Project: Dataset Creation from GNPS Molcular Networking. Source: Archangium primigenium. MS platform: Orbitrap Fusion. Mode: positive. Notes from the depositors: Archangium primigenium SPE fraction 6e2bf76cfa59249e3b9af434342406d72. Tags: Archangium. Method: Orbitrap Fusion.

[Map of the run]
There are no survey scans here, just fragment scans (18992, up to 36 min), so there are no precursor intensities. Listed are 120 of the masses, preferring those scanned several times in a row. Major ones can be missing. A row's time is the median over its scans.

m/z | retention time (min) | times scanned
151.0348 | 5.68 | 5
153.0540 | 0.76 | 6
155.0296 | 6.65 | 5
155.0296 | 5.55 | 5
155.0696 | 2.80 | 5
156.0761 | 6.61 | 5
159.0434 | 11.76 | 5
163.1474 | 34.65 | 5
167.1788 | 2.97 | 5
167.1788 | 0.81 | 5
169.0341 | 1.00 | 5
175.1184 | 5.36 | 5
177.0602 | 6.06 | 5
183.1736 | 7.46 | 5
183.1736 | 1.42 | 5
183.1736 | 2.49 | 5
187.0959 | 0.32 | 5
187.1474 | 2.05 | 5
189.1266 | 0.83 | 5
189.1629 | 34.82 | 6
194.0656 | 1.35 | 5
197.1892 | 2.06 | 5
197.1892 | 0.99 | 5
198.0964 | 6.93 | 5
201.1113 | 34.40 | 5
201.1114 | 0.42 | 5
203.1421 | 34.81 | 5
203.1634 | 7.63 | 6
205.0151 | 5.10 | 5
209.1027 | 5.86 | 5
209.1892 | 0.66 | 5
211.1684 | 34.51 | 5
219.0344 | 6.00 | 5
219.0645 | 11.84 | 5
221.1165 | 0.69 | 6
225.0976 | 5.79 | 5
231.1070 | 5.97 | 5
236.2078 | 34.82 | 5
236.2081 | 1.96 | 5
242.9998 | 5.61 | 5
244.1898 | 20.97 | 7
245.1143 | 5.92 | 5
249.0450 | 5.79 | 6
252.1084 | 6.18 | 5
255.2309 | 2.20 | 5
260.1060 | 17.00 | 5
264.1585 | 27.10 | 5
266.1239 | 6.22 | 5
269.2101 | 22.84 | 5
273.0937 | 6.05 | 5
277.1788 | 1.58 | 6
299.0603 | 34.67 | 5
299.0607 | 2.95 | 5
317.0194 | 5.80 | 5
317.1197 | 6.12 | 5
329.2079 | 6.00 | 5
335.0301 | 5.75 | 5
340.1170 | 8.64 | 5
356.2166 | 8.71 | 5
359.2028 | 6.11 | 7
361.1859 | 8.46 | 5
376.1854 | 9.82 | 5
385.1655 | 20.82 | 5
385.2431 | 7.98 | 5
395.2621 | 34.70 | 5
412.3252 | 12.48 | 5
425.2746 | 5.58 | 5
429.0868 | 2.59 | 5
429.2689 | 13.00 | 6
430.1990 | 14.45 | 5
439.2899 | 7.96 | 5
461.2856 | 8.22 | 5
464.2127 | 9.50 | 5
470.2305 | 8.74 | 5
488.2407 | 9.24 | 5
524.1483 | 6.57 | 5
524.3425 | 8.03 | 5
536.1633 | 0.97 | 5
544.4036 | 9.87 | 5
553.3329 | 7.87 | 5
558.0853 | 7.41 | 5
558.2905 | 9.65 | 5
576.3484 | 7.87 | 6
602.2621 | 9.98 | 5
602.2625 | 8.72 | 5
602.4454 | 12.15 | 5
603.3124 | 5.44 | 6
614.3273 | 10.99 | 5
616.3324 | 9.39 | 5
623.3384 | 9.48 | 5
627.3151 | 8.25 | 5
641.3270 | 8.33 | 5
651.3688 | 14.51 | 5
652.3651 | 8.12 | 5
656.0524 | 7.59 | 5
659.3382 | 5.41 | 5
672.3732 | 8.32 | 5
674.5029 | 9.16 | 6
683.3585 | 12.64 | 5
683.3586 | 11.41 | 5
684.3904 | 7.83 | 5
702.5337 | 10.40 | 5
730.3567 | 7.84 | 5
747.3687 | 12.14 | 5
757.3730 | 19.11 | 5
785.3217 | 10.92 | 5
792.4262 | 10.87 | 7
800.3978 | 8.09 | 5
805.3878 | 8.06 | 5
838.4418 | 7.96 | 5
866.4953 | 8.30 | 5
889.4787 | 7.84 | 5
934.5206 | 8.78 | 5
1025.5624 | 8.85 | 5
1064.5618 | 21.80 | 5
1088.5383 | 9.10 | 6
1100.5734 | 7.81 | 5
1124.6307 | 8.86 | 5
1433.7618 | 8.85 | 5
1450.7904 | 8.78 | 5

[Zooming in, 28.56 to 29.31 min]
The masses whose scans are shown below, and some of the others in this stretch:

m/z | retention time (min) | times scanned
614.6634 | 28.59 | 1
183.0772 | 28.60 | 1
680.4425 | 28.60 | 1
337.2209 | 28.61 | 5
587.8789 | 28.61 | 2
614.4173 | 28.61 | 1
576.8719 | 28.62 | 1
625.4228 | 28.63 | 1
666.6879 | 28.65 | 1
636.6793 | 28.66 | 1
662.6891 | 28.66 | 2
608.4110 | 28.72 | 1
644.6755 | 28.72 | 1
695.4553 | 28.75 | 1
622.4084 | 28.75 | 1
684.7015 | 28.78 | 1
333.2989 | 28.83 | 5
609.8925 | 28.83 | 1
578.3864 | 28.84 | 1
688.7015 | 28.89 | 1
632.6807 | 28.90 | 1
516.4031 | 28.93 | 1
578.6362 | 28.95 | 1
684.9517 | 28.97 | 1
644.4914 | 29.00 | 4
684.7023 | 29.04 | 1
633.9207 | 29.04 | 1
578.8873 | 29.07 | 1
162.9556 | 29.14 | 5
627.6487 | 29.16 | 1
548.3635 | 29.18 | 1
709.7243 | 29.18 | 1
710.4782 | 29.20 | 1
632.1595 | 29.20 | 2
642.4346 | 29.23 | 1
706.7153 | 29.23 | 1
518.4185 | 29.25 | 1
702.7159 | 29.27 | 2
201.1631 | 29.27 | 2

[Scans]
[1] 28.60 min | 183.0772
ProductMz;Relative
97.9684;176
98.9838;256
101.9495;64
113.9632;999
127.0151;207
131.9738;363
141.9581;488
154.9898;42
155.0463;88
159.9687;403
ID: Tentative composition C6H16O4P+. Much of the strong signal is not assigned to this ion.

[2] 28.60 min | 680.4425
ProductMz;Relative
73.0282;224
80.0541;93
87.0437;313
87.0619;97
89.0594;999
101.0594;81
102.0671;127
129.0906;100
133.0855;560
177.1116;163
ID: Fragments with one fitting formula: 133.0855 C6H13O3+, 129.0906 C7H13O2+, 101.0594 C5H9O2+, 89.0594 C4H9O2+, 87.0437 C4H7O2+, 73.0282 C3H5O2+.

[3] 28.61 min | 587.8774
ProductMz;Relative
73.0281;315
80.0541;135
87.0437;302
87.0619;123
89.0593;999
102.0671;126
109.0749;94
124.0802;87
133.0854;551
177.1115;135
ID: Fragments with one fitting formula: 133.0854 C6H13O3+, 89.0593 C4H9O2+, 87.0437 C4H7O2+, 73.0281 C3H5O2+.

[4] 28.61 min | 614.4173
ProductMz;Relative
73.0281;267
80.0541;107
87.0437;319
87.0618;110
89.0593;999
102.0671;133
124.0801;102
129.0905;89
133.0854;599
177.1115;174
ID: Fragments with one fitting formula: 133.0854 C6H13O3+, 129.0905 C7H13O2+, 89.0593 C4H9O2+, 87.0437 C4H7O2+, 73.0281 C3H5O2+.

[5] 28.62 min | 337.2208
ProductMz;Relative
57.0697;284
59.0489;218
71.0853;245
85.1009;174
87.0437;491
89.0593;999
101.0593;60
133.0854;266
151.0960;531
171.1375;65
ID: Ion C16H33O7+, likely [M+H]+ of C16H32O7; structure open. Estimated probability 0.88.
Assigned peaks: m/z 57.0697 C4H9+; m/z 59.0489 C3H7O+; m/z 71.0853 C5H11+; m/z 85.1009 C6H13+; m/z 87.0437 C4H7O2+; m/z 89.0593 C4H9O2+; m/z 101.0593 C5H9O2+; m/z 133.0854 C6H13O3+; m/z 151.0960 C6H15O4+; m/z 171.1375 C10H19O2+

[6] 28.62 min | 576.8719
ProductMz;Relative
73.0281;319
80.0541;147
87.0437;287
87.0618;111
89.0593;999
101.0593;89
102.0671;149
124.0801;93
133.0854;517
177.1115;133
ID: Fragments with one fitting formula: 133.0854 C6H13O3+, 101.0593 C5H9O2+, 89.0593 C4H9O2+, 87.0437 C4H7O2+, 73.0281 C3H5O2+.

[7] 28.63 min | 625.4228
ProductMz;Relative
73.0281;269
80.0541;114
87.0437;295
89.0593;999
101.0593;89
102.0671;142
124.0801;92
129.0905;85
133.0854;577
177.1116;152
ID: Fragments with one fitting formula: 133.0854 C6H13O3+, 129.0905 C7H13O2+, 101.0593 C5H9O2+, 89.0593 C4H9O2+, 87.0437 C4H7O2+, 73.0281 C3H5O2+.

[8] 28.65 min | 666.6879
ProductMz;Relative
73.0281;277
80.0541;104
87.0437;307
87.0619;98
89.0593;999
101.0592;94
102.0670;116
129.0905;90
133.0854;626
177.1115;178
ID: Fragments with one fitting formula: 133.0854 C6H13O3+, 129.0905 C7H13O2+, 101.0592 C5H9O2+, 89.0593 C4H9O2+, 87.0437 C4H7O2+, 73.0281 C3H5O2+.

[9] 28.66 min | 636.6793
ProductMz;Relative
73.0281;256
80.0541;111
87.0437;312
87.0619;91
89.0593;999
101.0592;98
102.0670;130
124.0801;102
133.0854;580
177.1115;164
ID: Fragments with one fitting formula: 133.0854 C6H13O3+, 101.0592 C5H9O2+, 89.0593 C4H9O2+, 87.0437 C4H7O2+, 73.0281 C3H5O2+.

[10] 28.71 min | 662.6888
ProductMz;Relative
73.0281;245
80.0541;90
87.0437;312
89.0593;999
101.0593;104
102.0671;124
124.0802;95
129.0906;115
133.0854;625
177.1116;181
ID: Fragments with one fitting formula: 133.0854 C6H13O3+, 129.0906 C7H13O2+, 101.0593 C5H9O2+, 89.0593 C4H9O2+, 87.0437 C4H7O2+, 73.0281 C3H5O2+.

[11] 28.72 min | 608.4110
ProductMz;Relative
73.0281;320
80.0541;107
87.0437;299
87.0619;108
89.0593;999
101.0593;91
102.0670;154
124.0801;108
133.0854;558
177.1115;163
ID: Ranked ion formulas (unconfirmed): C32H59NNaO8+, score 0.12. Fragments with one fitting formula: 133.0854 C6H13O3+, 101.0593 C5H9O2+, 89.0593 C4H9O2+, 87.0437 C4H7O2+, 73.0281 C3H5O2+.

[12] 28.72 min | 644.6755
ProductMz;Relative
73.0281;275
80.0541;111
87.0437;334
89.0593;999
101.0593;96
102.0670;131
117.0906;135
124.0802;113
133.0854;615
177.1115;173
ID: Fragments with one fitting formula: 133.0854 C6H13O3+, 117.0906 C6H13O2+, 101.0593 C5H9O2+, 89.0593 C4H9O2+, 87.0437 C4H7O2+, 73.0281 C3H5O2+.

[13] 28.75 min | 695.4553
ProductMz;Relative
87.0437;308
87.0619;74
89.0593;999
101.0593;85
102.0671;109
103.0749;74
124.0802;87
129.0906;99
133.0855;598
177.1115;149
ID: Ranked ion formulas (unconfirmed): C35H67O13+, score 0.49. Fragments with one fitting formula: 133.0855 C6H13O3+, 129.0906 C7H13O2+, 103.0749 C5H11O2+, 101.0593 C5H9O2+, 89.0593 C4H9O2+, 87.0437 C4H7O2+.

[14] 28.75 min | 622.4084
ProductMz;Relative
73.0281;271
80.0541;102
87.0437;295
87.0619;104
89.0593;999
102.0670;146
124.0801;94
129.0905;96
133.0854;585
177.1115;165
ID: Fragments with one fitting formula: 133.0854 C6H13O3+, 129.0905 C7H13O2+, 89.0593 C4H9O2+, 87.0437 C4H7O2+, 73.0281 C3H5O2+.

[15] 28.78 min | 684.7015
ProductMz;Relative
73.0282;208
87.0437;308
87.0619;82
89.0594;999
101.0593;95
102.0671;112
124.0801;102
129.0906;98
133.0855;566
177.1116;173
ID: Fragments with one fitting formula: 133.0855 C6H13O3+, 129.0906 C7H13O2+, 101.0593 C5H9O2+, 89.0594 C4H9O2+, 87.0437 C4H7O2+, 73.0282 C3H5O2+.

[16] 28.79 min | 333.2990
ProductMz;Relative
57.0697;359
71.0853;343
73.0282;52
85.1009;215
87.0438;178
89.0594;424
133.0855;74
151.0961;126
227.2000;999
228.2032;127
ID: The ion is C19H41O4+. Estimated probability 0.98. Class: Organooxygen compounds.
Assigned peaks: m/z 57.0697 C4H9+; m/z 71.0853 C5H11+; m/z 73.0282 C3H5O2+; m/z 85.1009 C6H13+; m/z 87.0438 C4H7O2+; m/z 151.0961 C6H15O4+

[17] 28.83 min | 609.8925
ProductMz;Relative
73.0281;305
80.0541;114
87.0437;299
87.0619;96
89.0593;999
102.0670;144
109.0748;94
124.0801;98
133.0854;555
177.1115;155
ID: Fragments with one fitting formula: 133.0854 C6H13O3+, 89.0593 C4H9O2+, 87.0437 C4H7O2+, 73.0281 C3H5O2+.

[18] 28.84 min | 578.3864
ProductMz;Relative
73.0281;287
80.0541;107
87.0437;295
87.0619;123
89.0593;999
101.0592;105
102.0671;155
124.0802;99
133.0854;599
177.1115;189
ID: Fragments with one fitting formula: 133.0854 C6H13O3+, 101.0592 C5H9O2+, 89.0593 C4H9O2+, 87.0437 C4H7O2+, 73.0281 C3H5O2+.

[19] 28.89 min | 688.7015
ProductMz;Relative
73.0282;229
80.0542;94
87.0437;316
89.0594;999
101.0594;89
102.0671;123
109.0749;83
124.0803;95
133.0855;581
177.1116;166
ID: Fragments with one fitting formula: 133.0855 C6H13O3+, 101.0594 C5H9O2+, 89.0594 C4H9O2+, 87.0437 C4H7O2+, 73.0282 C3H5O2+.

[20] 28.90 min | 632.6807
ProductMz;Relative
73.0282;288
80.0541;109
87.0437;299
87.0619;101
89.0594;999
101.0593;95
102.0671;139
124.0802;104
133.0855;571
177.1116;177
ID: Fragments with one fitting formula: 133.0855 C6H13O3+, 101.0593 C5H9O2+, 89.0594 C4H9O2+, 87.0437 C4H7O2+, 73.0282 C3H5O2+.

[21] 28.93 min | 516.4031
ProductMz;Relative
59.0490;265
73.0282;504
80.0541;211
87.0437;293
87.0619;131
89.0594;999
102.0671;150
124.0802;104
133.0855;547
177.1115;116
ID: Tentative composition C32H54NO4+. Estimated probability 0.68.
Assigned peaks: m/z 59.0490 C3H7O+; m/z 73.0282 C3H5O2+; m/z 87.0437 C4H7O2+

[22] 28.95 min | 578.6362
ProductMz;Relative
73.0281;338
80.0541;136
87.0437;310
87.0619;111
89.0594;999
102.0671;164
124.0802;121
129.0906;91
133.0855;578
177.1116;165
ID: Fragments with one fitting formula: 133.0855 C6H13O3+, 129.0906 C7H13O2+, 89.0594 C4H9O2+, 87.0437 C4H7O2+, 73.0281 C3H5O2+.

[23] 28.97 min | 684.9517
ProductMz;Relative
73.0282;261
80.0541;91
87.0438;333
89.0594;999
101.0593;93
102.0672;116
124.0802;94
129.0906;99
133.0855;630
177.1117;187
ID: Fragments with one fitting formula: 133.0855 C6H13O3+, 129.0906 C7H13O2+, 101.0593 C5H9O2+, 89.0594 C4H9O2+, 87.0438 C4H7O2+, 73.0282 C3H5O2+.

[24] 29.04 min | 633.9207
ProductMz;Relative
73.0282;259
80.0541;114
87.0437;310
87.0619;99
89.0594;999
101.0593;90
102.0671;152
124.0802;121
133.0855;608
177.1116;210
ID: Fragments with one fitting formula: 133.0855 C6H13O3+, 101.0593 C5H9O2+, 89.0594 C4H9O2+, 87.0437 C4H7O2+, 73.0282 C3H5O2+.

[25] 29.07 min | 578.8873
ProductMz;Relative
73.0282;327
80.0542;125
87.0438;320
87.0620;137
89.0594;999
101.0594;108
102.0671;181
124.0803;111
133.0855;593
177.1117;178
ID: Fragments with one fitting formula: 133.0855 C6H13O3+, 101.0594 C5H9O2+, 89.0594 C4H9O2+, 87.0438 C4H7O2+, 73.0282 C3H5O2+.

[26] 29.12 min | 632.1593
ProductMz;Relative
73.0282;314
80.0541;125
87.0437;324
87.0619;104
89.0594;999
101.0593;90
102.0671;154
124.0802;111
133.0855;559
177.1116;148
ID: Ranked ion formulas (unconfirmed): C29H30NO15+, score 0.63. If C29H30NO15+: fragment formulas: 177.1116 C8H17O4+, 133.0855 C6H13O3+, 101.0593 C5H9O2+, 89.0594 C4H9O2+, 87.0437 C4H7O2+, 73.0282 C3H5O2+.

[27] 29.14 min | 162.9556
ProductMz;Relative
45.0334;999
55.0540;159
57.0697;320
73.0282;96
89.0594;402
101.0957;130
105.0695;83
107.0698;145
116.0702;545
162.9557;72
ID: Unknown.

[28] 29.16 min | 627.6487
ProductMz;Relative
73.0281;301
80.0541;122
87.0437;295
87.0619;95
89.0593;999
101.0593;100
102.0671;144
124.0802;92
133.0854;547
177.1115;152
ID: Fragments with one fitting formula: 133.0854 C6H13O3+, 101.0593 C5H9O2+, 89.0593 C4H9O2+, 87.0437 C4H7O2+, 73.0281 C3H5O2+.

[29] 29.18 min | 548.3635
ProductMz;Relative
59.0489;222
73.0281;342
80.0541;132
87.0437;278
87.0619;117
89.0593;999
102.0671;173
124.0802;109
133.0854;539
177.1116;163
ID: Tentative composition C24H54NO12+. The call may need more than this one scan. Estimated probability 0.57.
Assigned peaks: m/z 59.0489 C3H7O+; m/z 73.0281 C3H5O2+; m/z 87.0437 C4H7O2+; m/z 89.0593 C4H9O2+; m/z 133.0854 C6H13O3+; m/z 177.1116 C8H17O4+

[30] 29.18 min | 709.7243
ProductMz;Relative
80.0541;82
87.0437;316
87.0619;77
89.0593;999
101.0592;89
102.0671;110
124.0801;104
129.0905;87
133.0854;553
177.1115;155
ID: Fragments with one fitting formula: 133.0854 C6H13O3+, 129.0905 C7H13O2+, 101.0592 C5H9O2+, 89.0593 C4H9O2+, 87.0437 C4H7O2+.

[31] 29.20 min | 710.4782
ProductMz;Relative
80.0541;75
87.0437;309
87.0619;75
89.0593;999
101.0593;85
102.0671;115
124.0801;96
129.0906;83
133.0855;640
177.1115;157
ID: Ranked ion formulas (unconfirmed): C37H69NNaO10+, score 0.12. Fragments with one fitting formula: 133.0855 C6H13O3+, 129.0906 C7H13O2+, 101.0593 C5H9O2+, 89.0593 C4H9O2+, 87.0437 C4H7O2+.

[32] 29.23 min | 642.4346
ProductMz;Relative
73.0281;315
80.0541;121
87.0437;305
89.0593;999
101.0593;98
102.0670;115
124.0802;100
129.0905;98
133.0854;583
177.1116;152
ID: Fragments with one fitting formula: 133.0854 C6H13O3+, 129.0905 C7H13O2+, 101.0593 C5H9O2+, 89.0593 C4H9O2+, 87.0437 C4H7O2+, 73.0281 C3H5O2+.

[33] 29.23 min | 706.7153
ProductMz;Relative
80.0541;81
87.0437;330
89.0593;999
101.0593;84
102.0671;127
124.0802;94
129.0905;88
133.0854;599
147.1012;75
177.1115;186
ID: Fragments with one fitting formula: 147.1012 C7H15O3+, 133.0854 C6H13O3+, 129.0905 C7H13O2+, 101.0593 C5H9O2+, 89.0593 C4H9O2+, 87.0437 C4H7O2+.

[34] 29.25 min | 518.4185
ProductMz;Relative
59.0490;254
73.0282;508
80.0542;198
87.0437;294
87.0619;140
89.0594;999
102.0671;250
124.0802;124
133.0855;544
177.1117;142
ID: Ion C32H56NO4+, likely [M+NH4]+ of C32H52O4; structure open. Estimated probability 0.89.
Assigned peaks: m/z 59.0490 C3H7O+; m/z 73.0282 C3H5O2+; m/z 87.0437 C4H7O2+

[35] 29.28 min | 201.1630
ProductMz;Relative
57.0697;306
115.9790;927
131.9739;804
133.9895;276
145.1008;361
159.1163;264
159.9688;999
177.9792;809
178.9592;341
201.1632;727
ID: Tentative composition C15H21+. Much of the strong signal is not assigned to this ion.

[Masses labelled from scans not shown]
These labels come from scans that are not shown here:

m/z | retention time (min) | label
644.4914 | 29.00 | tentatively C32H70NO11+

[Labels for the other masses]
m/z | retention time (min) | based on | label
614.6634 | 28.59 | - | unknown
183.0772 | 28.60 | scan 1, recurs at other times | tentatively C6H16O4P+ (the spectrum may be mixed) (perhaps background, or a peak's tail)
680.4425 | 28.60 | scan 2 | unknown
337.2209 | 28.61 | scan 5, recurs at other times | probably C16H32O7 [M+H]+ (perhaps background, or a peak's tail)
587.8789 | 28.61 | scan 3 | unknown
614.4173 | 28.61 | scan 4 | unknown
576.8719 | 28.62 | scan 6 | unknown
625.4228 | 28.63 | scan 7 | unknown
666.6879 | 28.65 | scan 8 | unknown
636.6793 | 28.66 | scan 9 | unknown
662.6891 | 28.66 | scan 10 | unknown
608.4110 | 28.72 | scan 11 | unknown
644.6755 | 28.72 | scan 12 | unknown
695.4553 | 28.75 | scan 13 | unknown
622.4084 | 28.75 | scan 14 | unknown
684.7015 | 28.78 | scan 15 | unknown
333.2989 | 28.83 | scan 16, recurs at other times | C19H41O4+ (perhaps background, or a peak's tail)
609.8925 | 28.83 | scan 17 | unknown
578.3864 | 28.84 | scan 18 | unknown
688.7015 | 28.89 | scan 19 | unknown
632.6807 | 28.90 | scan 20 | unknown
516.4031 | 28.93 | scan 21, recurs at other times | tentatively C32H54NO4+ (perhaps background, or a peak's tail)
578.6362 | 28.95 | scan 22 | unknown
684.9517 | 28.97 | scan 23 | unknown
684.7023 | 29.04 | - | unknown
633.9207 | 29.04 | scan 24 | unknown
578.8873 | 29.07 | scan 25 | unknown
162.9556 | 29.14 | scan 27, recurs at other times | unknown (perhaps background, or a peak's tail)
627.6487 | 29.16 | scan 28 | unknown
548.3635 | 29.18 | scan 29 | tentatively C24H54NO12+
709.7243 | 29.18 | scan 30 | unknown
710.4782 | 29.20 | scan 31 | unknown
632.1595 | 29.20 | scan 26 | unknown
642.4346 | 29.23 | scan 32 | unknown
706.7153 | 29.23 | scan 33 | unknown
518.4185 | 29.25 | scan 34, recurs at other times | probably C32H52O4 [M+NH4]+ (perhaps background, or a peak's tail)
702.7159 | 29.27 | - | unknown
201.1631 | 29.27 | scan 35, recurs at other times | tentatively C15H21+ (the spectrum may be mixed) (perhaps background, or a peak's tail)